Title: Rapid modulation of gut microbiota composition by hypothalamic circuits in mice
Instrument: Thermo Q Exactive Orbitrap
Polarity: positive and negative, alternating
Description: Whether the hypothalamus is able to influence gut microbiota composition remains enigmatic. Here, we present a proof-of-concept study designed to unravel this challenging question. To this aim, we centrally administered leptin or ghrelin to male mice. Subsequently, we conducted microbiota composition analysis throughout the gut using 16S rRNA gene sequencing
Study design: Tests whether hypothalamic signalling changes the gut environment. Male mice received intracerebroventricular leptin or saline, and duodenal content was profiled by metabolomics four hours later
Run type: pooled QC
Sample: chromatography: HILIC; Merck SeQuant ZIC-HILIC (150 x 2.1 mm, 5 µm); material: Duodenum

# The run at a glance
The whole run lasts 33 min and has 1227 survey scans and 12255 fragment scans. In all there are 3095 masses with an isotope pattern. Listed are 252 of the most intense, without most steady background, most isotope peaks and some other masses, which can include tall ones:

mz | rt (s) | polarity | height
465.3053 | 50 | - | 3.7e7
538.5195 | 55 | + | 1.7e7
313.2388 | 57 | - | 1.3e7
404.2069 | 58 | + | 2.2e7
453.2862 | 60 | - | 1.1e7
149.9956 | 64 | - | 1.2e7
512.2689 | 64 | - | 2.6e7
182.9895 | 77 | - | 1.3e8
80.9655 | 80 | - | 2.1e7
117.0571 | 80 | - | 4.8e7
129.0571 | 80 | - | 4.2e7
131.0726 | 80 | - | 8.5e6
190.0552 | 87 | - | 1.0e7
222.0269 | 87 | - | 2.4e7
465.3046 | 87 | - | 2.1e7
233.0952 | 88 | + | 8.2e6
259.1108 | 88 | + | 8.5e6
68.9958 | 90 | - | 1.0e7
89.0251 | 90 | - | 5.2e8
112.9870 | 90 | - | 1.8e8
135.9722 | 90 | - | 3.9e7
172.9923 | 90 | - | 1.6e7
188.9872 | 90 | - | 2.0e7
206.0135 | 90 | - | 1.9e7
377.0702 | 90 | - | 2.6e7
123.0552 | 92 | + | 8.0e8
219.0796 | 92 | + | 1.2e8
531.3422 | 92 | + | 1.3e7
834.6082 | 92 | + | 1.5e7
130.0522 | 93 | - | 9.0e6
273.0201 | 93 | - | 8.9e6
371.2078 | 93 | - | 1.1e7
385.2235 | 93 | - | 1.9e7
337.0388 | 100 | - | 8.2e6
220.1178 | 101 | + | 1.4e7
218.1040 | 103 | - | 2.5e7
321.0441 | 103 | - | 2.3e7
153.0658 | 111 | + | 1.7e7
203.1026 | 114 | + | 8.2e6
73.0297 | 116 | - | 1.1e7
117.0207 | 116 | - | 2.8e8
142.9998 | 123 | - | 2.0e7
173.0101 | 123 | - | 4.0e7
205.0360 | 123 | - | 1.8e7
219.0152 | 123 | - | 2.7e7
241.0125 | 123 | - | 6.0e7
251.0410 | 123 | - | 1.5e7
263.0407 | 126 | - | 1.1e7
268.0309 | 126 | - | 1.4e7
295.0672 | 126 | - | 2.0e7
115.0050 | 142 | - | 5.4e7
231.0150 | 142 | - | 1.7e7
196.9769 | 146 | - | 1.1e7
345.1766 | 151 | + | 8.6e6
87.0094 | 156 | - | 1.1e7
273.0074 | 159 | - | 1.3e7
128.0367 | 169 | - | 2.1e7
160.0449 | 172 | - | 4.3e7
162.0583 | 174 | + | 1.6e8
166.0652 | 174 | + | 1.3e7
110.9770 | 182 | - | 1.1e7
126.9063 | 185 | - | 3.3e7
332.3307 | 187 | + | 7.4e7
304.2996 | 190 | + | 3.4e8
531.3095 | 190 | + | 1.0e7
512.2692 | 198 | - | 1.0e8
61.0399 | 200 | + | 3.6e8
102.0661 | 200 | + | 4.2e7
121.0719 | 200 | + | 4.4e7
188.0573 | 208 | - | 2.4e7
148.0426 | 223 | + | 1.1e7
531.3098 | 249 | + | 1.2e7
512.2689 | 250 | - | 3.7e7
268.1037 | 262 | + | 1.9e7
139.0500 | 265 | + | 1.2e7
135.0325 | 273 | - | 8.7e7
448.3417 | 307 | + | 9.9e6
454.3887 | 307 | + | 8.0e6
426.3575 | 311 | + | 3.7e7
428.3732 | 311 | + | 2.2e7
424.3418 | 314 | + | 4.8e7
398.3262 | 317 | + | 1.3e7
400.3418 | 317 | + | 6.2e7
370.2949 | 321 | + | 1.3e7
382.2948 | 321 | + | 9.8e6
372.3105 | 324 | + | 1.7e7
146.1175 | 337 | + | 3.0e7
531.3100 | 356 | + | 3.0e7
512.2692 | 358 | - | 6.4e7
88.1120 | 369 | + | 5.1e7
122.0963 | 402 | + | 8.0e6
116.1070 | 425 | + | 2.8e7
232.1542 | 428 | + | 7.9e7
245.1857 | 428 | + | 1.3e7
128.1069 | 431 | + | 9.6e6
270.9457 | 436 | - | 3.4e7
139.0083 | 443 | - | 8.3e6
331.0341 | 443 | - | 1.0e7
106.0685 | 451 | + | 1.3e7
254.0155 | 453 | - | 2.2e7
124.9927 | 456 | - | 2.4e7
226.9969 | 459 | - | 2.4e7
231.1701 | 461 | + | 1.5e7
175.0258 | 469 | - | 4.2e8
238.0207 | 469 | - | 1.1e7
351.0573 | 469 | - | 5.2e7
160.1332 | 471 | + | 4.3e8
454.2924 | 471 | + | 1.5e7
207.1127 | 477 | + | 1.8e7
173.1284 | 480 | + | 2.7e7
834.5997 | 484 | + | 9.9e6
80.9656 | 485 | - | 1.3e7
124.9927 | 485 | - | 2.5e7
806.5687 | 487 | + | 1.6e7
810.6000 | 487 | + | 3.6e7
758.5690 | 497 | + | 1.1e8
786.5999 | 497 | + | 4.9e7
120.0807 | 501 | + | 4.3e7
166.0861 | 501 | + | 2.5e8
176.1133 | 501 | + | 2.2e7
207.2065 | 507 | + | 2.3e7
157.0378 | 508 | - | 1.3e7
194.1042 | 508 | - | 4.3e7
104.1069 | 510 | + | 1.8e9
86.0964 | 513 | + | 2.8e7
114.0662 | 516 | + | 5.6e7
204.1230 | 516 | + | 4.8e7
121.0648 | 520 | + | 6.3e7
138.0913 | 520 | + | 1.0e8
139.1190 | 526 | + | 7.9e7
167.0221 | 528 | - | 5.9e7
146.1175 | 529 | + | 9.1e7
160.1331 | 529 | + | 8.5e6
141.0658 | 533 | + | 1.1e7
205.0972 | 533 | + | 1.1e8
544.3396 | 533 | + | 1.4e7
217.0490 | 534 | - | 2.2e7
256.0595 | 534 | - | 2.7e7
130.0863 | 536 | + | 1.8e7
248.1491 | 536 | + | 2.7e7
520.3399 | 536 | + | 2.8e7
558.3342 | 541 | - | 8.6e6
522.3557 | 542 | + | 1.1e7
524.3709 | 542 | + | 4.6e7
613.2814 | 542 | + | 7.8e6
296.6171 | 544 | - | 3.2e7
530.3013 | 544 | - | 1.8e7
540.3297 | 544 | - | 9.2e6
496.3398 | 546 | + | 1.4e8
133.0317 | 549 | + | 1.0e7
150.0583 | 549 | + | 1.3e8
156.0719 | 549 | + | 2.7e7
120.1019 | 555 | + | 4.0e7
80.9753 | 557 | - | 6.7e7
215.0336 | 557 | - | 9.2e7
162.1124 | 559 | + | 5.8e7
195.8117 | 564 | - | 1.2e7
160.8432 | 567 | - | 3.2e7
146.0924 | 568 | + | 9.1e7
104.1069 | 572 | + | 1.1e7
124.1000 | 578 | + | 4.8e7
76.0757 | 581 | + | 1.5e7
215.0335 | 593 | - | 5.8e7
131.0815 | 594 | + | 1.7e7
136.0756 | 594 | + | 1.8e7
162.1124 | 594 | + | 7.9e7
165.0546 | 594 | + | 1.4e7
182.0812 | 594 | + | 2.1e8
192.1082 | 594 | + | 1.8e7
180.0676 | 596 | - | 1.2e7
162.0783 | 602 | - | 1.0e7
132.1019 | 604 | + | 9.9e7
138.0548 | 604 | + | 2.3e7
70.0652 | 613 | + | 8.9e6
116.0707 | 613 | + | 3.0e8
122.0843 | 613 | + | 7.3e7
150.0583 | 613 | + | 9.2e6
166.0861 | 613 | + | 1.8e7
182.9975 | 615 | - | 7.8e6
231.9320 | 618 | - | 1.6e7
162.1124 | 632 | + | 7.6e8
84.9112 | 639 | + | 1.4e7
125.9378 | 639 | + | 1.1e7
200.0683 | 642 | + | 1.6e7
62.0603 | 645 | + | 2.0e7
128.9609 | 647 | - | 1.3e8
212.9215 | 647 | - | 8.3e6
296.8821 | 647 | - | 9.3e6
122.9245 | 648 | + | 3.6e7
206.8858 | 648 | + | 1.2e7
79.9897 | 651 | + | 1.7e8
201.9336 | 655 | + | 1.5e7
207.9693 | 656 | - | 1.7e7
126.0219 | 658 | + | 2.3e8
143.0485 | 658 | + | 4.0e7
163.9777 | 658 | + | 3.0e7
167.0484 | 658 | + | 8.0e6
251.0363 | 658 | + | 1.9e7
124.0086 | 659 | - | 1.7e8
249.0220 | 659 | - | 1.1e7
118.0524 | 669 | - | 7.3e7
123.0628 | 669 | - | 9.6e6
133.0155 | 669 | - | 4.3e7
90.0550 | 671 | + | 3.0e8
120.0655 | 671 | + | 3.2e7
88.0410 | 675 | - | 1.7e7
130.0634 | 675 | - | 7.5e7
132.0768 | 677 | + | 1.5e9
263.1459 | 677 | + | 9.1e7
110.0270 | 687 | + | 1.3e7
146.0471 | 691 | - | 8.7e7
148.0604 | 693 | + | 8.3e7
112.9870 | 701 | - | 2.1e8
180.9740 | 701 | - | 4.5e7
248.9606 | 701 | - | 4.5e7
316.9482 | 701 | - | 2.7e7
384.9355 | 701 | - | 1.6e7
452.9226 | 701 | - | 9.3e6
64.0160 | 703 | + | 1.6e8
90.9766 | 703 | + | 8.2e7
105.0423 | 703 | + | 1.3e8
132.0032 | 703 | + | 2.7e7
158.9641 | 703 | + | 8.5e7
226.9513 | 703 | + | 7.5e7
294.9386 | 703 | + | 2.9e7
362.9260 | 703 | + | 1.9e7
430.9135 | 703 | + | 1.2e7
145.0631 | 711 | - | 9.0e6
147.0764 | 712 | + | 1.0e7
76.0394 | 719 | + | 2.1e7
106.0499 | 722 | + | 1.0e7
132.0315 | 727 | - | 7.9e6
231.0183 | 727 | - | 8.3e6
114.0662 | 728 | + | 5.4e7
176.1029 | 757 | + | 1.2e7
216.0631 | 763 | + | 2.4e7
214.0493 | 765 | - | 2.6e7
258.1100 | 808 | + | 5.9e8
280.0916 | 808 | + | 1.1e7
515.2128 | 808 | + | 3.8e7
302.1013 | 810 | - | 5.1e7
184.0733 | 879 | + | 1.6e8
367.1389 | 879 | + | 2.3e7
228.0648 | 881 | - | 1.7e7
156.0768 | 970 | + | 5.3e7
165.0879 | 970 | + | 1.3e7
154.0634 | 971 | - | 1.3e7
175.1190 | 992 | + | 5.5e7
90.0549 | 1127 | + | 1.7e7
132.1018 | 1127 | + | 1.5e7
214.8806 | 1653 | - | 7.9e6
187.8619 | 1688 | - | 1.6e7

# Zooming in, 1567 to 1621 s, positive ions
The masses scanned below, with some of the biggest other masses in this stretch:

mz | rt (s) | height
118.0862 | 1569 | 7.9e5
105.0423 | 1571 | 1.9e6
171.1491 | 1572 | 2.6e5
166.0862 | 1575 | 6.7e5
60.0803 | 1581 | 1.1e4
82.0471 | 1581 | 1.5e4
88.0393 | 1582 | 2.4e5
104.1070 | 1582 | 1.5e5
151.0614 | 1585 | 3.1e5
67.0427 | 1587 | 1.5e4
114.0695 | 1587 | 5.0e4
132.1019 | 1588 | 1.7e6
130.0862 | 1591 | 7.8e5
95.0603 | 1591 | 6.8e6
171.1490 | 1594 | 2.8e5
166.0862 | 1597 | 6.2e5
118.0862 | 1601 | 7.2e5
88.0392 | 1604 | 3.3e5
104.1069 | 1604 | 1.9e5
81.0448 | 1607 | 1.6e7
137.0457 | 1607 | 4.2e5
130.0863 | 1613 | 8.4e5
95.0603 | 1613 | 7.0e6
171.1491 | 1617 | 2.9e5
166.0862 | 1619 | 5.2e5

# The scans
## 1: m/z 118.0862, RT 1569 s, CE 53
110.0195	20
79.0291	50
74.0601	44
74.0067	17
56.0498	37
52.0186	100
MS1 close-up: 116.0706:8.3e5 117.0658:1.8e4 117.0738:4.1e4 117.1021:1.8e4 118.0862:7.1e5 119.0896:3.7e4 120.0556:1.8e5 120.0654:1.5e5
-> The ion is C5H12NO2+.
Annotated peaks: 52.0186 C3H2N+; 56.0498 C3H6N+ loss of C2H6O2; 74.0601 C3H8NO+ loss of C2H4O

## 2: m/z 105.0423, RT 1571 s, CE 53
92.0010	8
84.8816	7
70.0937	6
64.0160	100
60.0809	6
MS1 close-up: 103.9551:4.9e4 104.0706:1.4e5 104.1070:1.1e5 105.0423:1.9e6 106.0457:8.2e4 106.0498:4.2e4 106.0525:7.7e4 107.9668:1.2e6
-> The ion is C4H6N2Na+. This ion alone may not settle the call.
Annotated peaks: 64.0160 C2H3NNa+ loss of C2H3N

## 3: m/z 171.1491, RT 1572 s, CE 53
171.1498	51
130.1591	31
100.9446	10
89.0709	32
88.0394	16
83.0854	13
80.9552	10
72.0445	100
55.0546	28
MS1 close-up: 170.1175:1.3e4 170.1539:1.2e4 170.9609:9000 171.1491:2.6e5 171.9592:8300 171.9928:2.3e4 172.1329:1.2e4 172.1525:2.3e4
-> Likely formula C9H18N2O ([M+H]+, ion C9H19N2O+).
Ranked candidates for C9H18N2O [M+H]+: 3-Cyclohexyl-1,1-dimethylurea, CN(C)C(=O)NC1CCCCC1: 0.44; something else: 0.56
Annotated peaks: 55.0546 C4H7+; 72.0445 C3H6NO+ loss of C6H13N; 83.0854 C6H11+ loss of C3H8N2O; 89.0709 C3H9N2O+ loss of C6H10; 171.1498 C9H19N2O+ (precursor)

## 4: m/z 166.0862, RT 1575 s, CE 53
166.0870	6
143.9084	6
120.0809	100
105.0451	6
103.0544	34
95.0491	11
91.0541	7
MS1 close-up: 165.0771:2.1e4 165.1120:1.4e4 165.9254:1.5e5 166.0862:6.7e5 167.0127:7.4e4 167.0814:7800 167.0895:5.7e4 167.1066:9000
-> Best structure, with high confidence: Phenylalanine, NC(Cc1ccccc1)C(=O)O (C9H11NO2, [M+H]+). Likely class: Carboxylic acids and derivatives.
Ranked candidates for C9H11NO2 [M+H]+: Phenylalanine, NC(Cc1ccccc1)C(=O)O: 0.95; something else: 0.05
Annotated peaks: 91.0541 C7H7+ benzyl/tropylium; 95.0491 C6H7O+ loss of C3H5NO; 103.0544 C8H7+ loss of CH5NO2; 120.0809 C8H10N+ phenylalanine immonium; 166.0870 C9H12NO2+ (precursor)

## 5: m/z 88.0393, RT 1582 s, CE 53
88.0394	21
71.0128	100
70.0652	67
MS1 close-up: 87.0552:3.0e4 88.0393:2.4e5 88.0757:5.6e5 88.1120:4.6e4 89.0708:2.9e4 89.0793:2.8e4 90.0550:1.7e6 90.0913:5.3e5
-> The ion is C3H6NO2+.
Annotated peaks: 71.0128 C3H3O2+ loss of NH3; 88.0394 C3H6NO2+ (precursor)

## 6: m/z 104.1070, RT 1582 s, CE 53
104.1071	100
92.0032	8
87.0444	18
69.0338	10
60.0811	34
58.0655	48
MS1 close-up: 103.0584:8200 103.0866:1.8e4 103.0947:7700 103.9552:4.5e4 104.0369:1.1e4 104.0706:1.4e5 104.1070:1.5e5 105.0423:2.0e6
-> The ion is C5H14NO+. Likely class: Organonitrogen compounds.
Annotated peaks: 58.0655 C3H8N+ loss of C2H6O; 60.0811 C3H10N+ loss of C2H4O; 104.1071 C5H14NO+ (precursor)

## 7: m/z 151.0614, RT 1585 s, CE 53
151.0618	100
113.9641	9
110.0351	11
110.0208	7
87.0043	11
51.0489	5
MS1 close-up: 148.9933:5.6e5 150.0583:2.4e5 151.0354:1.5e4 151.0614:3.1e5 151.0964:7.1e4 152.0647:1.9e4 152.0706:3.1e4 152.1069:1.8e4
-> Ion formula probably C6H7N4O+.

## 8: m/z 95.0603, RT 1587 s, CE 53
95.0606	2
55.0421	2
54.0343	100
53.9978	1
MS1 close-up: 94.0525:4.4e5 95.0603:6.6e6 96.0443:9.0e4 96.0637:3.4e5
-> The ion is C5H7N2+.
Annotated peaks: 54.0343 C3H4N+ loss of C2H3N; 95.0606 C5H7N2+ (precursor)

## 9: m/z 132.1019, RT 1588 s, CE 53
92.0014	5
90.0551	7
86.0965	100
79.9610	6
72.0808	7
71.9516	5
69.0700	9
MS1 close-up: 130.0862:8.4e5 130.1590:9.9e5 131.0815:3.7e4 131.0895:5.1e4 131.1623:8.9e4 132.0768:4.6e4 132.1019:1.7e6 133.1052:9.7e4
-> The ion is C6H14NO2+. Likely class: Carboxylic acids and derivatives.
Annotated peaks: 69.0700 C5H9+ loss of CH5NO2; 72.0808 C4H10N+ loss of C2H4O2; 86.0965 C5H12N+ loss of CH2O2; 90.0551 C3H8NO2+ loss of C3H6

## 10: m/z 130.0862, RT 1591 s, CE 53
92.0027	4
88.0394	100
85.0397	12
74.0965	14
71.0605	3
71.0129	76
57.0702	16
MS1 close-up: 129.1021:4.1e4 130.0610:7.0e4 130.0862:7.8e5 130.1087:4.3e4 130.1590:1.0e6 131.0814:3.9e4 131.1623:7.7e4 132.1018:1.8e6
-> Likely formula C6H11NO2 ([M+H]+, ion C6H12NO2+).
Ranked candidates for C6H11NO2 [M+H]+: CC(C)NC(=O)C=CO (in silico): 0.09; 3-propoxyprop-2-enamide, CCCOC=CC(N)=O: 0.03; 3-hydroxy-N-propylprop-2-enamide, CCCNC(=O)C=CO: 0.03; something else: 0.85
Annotated peaks: 57.0702 C4H9+ loss of C2H3NO2; 71.0129 C3H3O2+ loss of C3H9N; 74.0965 C4H12N+ loss of C2O2; 88.0394 C3H6NO2+ loss of C3H6

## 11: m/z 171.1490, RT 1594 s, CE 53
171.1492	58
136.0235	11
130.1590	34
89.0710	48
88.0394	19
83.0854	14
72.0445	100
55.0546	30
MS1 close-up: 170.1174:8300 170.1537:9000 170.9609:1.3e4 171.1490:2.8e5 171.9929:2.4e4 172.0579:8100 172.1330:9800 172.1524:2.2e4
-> Likely formula C9H18N2O ([M+H]+, ion C9H19N2O+).
Ranked candidates for C9H18N2O [M+H]+: 3-Cyclohexyl-1,1-dimethylurea, CN(C)C(=O)NC1CCCCC1: 0.44; something else: 0.56
Annotated peaks: 55.0546 C4H7+; 72.0445 C3H6NO+ loss of C6H13N; 83.0854 C6H11+ loss of C3H8N2O; 89.0710 C3H9N2O+ loss of C6H10; 171.1492 C9H19N2O+ (precursor)

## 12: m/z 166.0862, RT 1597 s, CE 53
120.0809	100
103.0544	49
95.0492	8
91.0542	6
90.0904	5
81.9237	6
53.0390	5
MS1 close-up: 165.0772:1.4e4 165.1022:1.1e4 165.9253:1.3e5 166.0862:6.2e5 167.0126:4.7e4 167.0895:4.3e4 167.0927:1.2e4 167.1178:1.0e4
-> Best structure, with high confidence: Phenylalanine, NC(Cc1ccccc1)C(=O)O (C9H11NO2, [M+H]+). Likely class: Carboxylic acids and derivatives.
Ranked candidates for C9H11NO2 [M+H]+: Phenylalanine, NC(Cc1ccccc1)C(=O)O: 0.95; something else: 0.05
Annotated peaks: 53.0390 C4H5+; 91.0542 C7H7+ benzyl/tropylium; 95.0492 C6H7O+ loss of C3H5NO; 103.0544 C8H7+ loss of CH5NO2; 120.0809 C8H10N+ phenylalanine immonium

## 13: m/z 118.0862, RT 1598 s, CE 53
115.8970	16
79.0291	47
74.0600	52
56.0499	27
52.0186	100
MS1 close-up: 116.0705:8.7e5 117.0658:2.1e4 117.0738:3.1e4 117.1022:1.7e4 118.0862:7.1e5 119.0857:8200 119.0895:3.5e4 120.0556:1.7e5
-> The ion is C5H12NO2+.
Annotated peaks: 52.0186 C3H2N+; 56.0499 C3H6N+ loss of C2H6O2; 74.0600 C3H8NO+ loss of C2H4O

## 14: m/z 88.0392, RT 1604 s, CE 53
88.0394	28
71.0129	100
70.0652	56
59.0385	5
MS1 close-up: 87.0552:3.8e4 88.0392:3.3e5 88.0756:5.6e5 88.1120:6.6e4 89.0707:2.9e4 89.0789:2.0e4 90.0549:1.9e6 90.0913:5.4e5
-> The ion is C3H6NO2+.
Annotated peaks: 71.0129 C3H3O2+ loss of NH3; 88.0394 C3H6NO2+ (precursor)

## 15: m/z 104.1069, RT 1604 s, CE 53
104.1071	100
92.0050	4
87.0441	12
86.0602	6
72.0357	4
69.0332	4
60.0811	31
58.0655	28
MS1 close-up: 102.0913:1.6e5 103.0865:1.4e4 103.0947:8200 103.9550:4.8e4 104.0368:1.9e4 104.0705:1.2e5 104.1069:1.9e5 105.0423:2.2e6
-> The ion is C5H14NO+. This scan alone may not settle the call. The spectrum may be mixed.
Annotated peaks: 58.0655 C3H8N+ loss of C2H6O; 60.0811 C3H10N+ loss of C2H4O; 104.1071 C5H14NO+ (precursor)

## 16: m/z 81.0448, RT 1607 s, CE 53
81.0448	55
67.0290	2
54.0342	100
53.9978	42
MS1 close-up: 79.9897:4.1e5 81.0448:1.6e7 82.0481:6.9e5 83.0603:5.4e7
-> Likely formula C4H4N2 ([M+H]+, ion C4H5N2+).
Annotated peaks: 54.0342 C3H4N+ loss of HCN; 81.0448 C4H5N2+ (precursor)

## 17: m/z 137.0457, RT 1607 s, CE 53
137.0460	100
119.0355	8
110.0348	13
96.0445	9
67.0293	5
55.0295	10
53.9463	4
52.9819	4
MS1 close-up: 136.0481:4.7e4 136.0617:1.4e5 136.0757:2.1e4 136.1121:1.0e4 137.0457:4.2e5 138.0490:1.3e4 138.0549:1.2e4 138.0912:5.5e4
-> [M+H]+ of C5H4N4O, probably Hypoxanthine, Oc1ncnc2nc[nH]c12. Likely class: Imidazopyrimidines.
Ranked candidates for C5H4N4O [M+H]+: Hypoxanthine, Oc1ncnc2nc[nH]c12: 0.73; Allopurinol, Oc1ncnc2n[nH]cc12: 0.05; something else: 0.22
Annotated peaks: 55.0295 C2H3N2+ loss of C3H2N2O; 67.0293 C3H3N2+ loss of C2H2N2O; 110.0348 C4H4N3O+ loss of HCN; 119.0355 C5H3N4+ loss of H2O; 137.0460 C5H5N4O+ (precursor)

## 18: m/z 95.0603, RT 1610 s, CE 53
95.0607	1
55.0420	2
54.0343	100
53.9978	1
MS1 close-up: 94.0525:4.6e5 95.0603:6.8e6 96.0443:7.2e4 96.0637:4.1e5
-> The ion is C5H7N2+.
Annotated peaks: 54.0343 C3H4N+ loss of C2H3N; 95.0607 C5H7N2+ (precursor)

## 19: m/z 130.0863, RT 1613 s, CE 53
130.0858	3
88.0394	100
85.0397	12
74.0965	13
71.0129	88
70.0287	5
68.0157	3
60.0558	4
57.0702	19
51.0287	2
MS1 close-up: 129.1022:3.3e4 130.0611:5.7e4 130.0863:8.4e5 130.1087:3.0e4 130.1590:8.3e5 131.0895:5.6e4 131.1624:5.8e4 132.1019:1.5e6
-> Likely formula C6H11NO2 ([M+H]+, ion C6H12NO2+).
Ranked candidates for C6H11NO2 [M+H]+: CC(C)NC(=O)C=CO (in silico): 0.09; 3-propoxyprop-2-enamide, CCCOC=CC(N)=O: 0.03; 3-hydroxy-N-propylprop-2-enamide, CCCNC(=O)C=CO: 0.03; something else: 0.85
Annotated peaks: 57.0702 C4H9+ loss of C2H3NO2; 70.0287 C3H4NO+ loss of C3H8O; 71.0129 C3H3O2+ loss of C3H9N; 74.0965 C4H12N+ loss of C2O2; 88.0394 C3H6NO2+ loss of C3H6; 130.0858 C6H12NO2+ (precursor)

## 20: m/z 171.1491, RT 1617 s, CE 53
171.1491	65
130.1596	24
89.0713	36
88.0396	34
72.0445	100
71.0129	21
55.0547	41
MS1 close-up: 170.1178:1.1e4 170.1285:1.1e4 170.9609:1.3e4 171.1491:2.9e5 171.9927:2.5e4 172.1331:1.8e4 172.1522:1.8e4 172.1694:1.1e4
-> Likely formula C9H18N2O ([M+H]+, ion C9H19N2O+).
Ranked candidates for C9H18N2O [M+H]+: 3-Cyclohexyl-1,1-dimethylurea, CN(C)C(=O)NC1CCCCC1: 0.16; N,N,4,4,6-pentamethyl-5,6-dihydro-1,3-oxazin-2-amine, CC1CC(C)(C)N=C(N(C)C)O1: 0.05; something else: 0.79
Annotated peaks: 55.0547 C4H7+; 72.0445 C3H6NO+ loss of C6H13N; 89.0713 C3H9N2O+ loss of C6H10; 171.1491 C9H19N2O+ (precursor)

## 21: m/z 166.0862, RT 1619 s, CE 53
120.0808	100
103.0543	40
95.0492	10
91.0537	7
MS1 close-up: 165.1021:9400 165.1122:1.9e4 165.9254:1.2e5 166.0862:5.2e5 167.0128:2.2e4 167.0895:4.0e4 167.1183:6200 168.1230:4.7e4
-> Best structure, with high confidence: Phenylalanine, NC(Cc1ccccc1)C(=O)O (C9H11NO2, [M+H]+). Likely class: Carboxylic acids and derivatives.
Ranked candidates for C9H11NO2 [M+H]+: Phenylalanine, NC(Cc1ccccc1)C(=O)O: 0.95; something else: 0.05
Annotated peaks: 91.0537 C7H7+ benzyl/tropylium; 95.0492 C6H7O+ loss of C3H5NO; 103.0543 C8H7+ loss of CH5NO2; 120.0808 C8H10N+ phenylalanine immonium

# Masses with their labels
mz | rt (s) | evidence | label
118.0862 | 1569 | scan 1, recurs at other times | C5H12NO2+ (perhaps background, or a peak's tail)
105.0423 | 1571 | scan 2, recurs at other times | probably C4H6N2Na+ (perhaps background, or a peak's tail)
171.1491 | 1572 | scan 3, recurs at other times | probably C9H18N2O [M+H]+ (perhaps background, or a peak's tail)
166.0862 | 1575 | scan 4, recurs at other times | Phenylalanine, C9H11NO2 [M+H]+ (perhaps background, or a peak's tail)
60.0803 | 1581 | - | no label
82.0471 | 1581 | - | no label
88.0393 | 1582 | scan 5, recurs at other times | C3H6NO2+ (perhaps background, or a peak's tail)
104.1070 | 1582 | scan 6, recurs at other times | C5H14NO+ (perhaps background, or a peak's tail)
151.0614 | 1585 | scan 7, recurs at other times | tentatively C6H7N4O+ (perhaps background, or a peak's tail)
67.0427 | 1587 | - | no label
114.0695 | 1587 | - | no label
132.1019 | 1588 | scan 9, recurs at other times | C6H14NO2+ (perhaps background, or a peak's tail)
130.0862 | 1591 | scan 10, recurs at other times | probably C6H11NO2 [M+H]+ (perhaps background, or a peak's tail)
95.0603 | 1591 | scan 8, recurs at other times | C5H7N2+ (perhaps background, or a peak's tail)
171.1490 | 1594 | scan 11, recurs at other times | probably C9H18N2O [M+H]+ (perhaps background, or a peak's tail)
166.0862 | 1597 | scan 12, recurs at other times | Phenylalanine, C9H11NO2 [M+H]+ (perhaps background, or a peak's tail)
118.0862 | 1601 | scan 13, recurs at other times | C5H12NO2+ (perhaps background, or a peak's tail)
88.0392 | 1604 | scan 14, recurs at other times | C3H6NO2+ (perhaps background, or a peak's tail)
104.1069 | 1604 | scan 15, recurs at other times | probably C5H14NO+ (the spectrum may be mixed) (perhaps background, or a peak's tail)
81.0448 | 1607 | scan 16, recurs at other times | probably C4H4N2 [M+H]+ (perhaps background, or a peak's tail)
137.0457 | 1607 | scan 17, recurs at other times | likely Hypoxanthine, C5H4N4O [M+H]+ (perhaps background, or a peak's tail)
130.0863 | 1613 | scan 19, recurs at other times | probably C6H11NO2 [M+H]+ (perhaps background, or a peak's tail)
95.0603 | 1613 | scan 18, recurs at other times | C5H7N2+ (perhaps background, or a peak's tail)
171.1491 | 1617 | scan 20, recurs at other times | probably C9H18N2O [M+H]+ (perhaps background, or a peak's tail)
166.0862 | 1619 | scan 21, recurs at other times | Phenylalanine, C9H11NO2 [M+H]+ (perhaps background, or a peak's tail)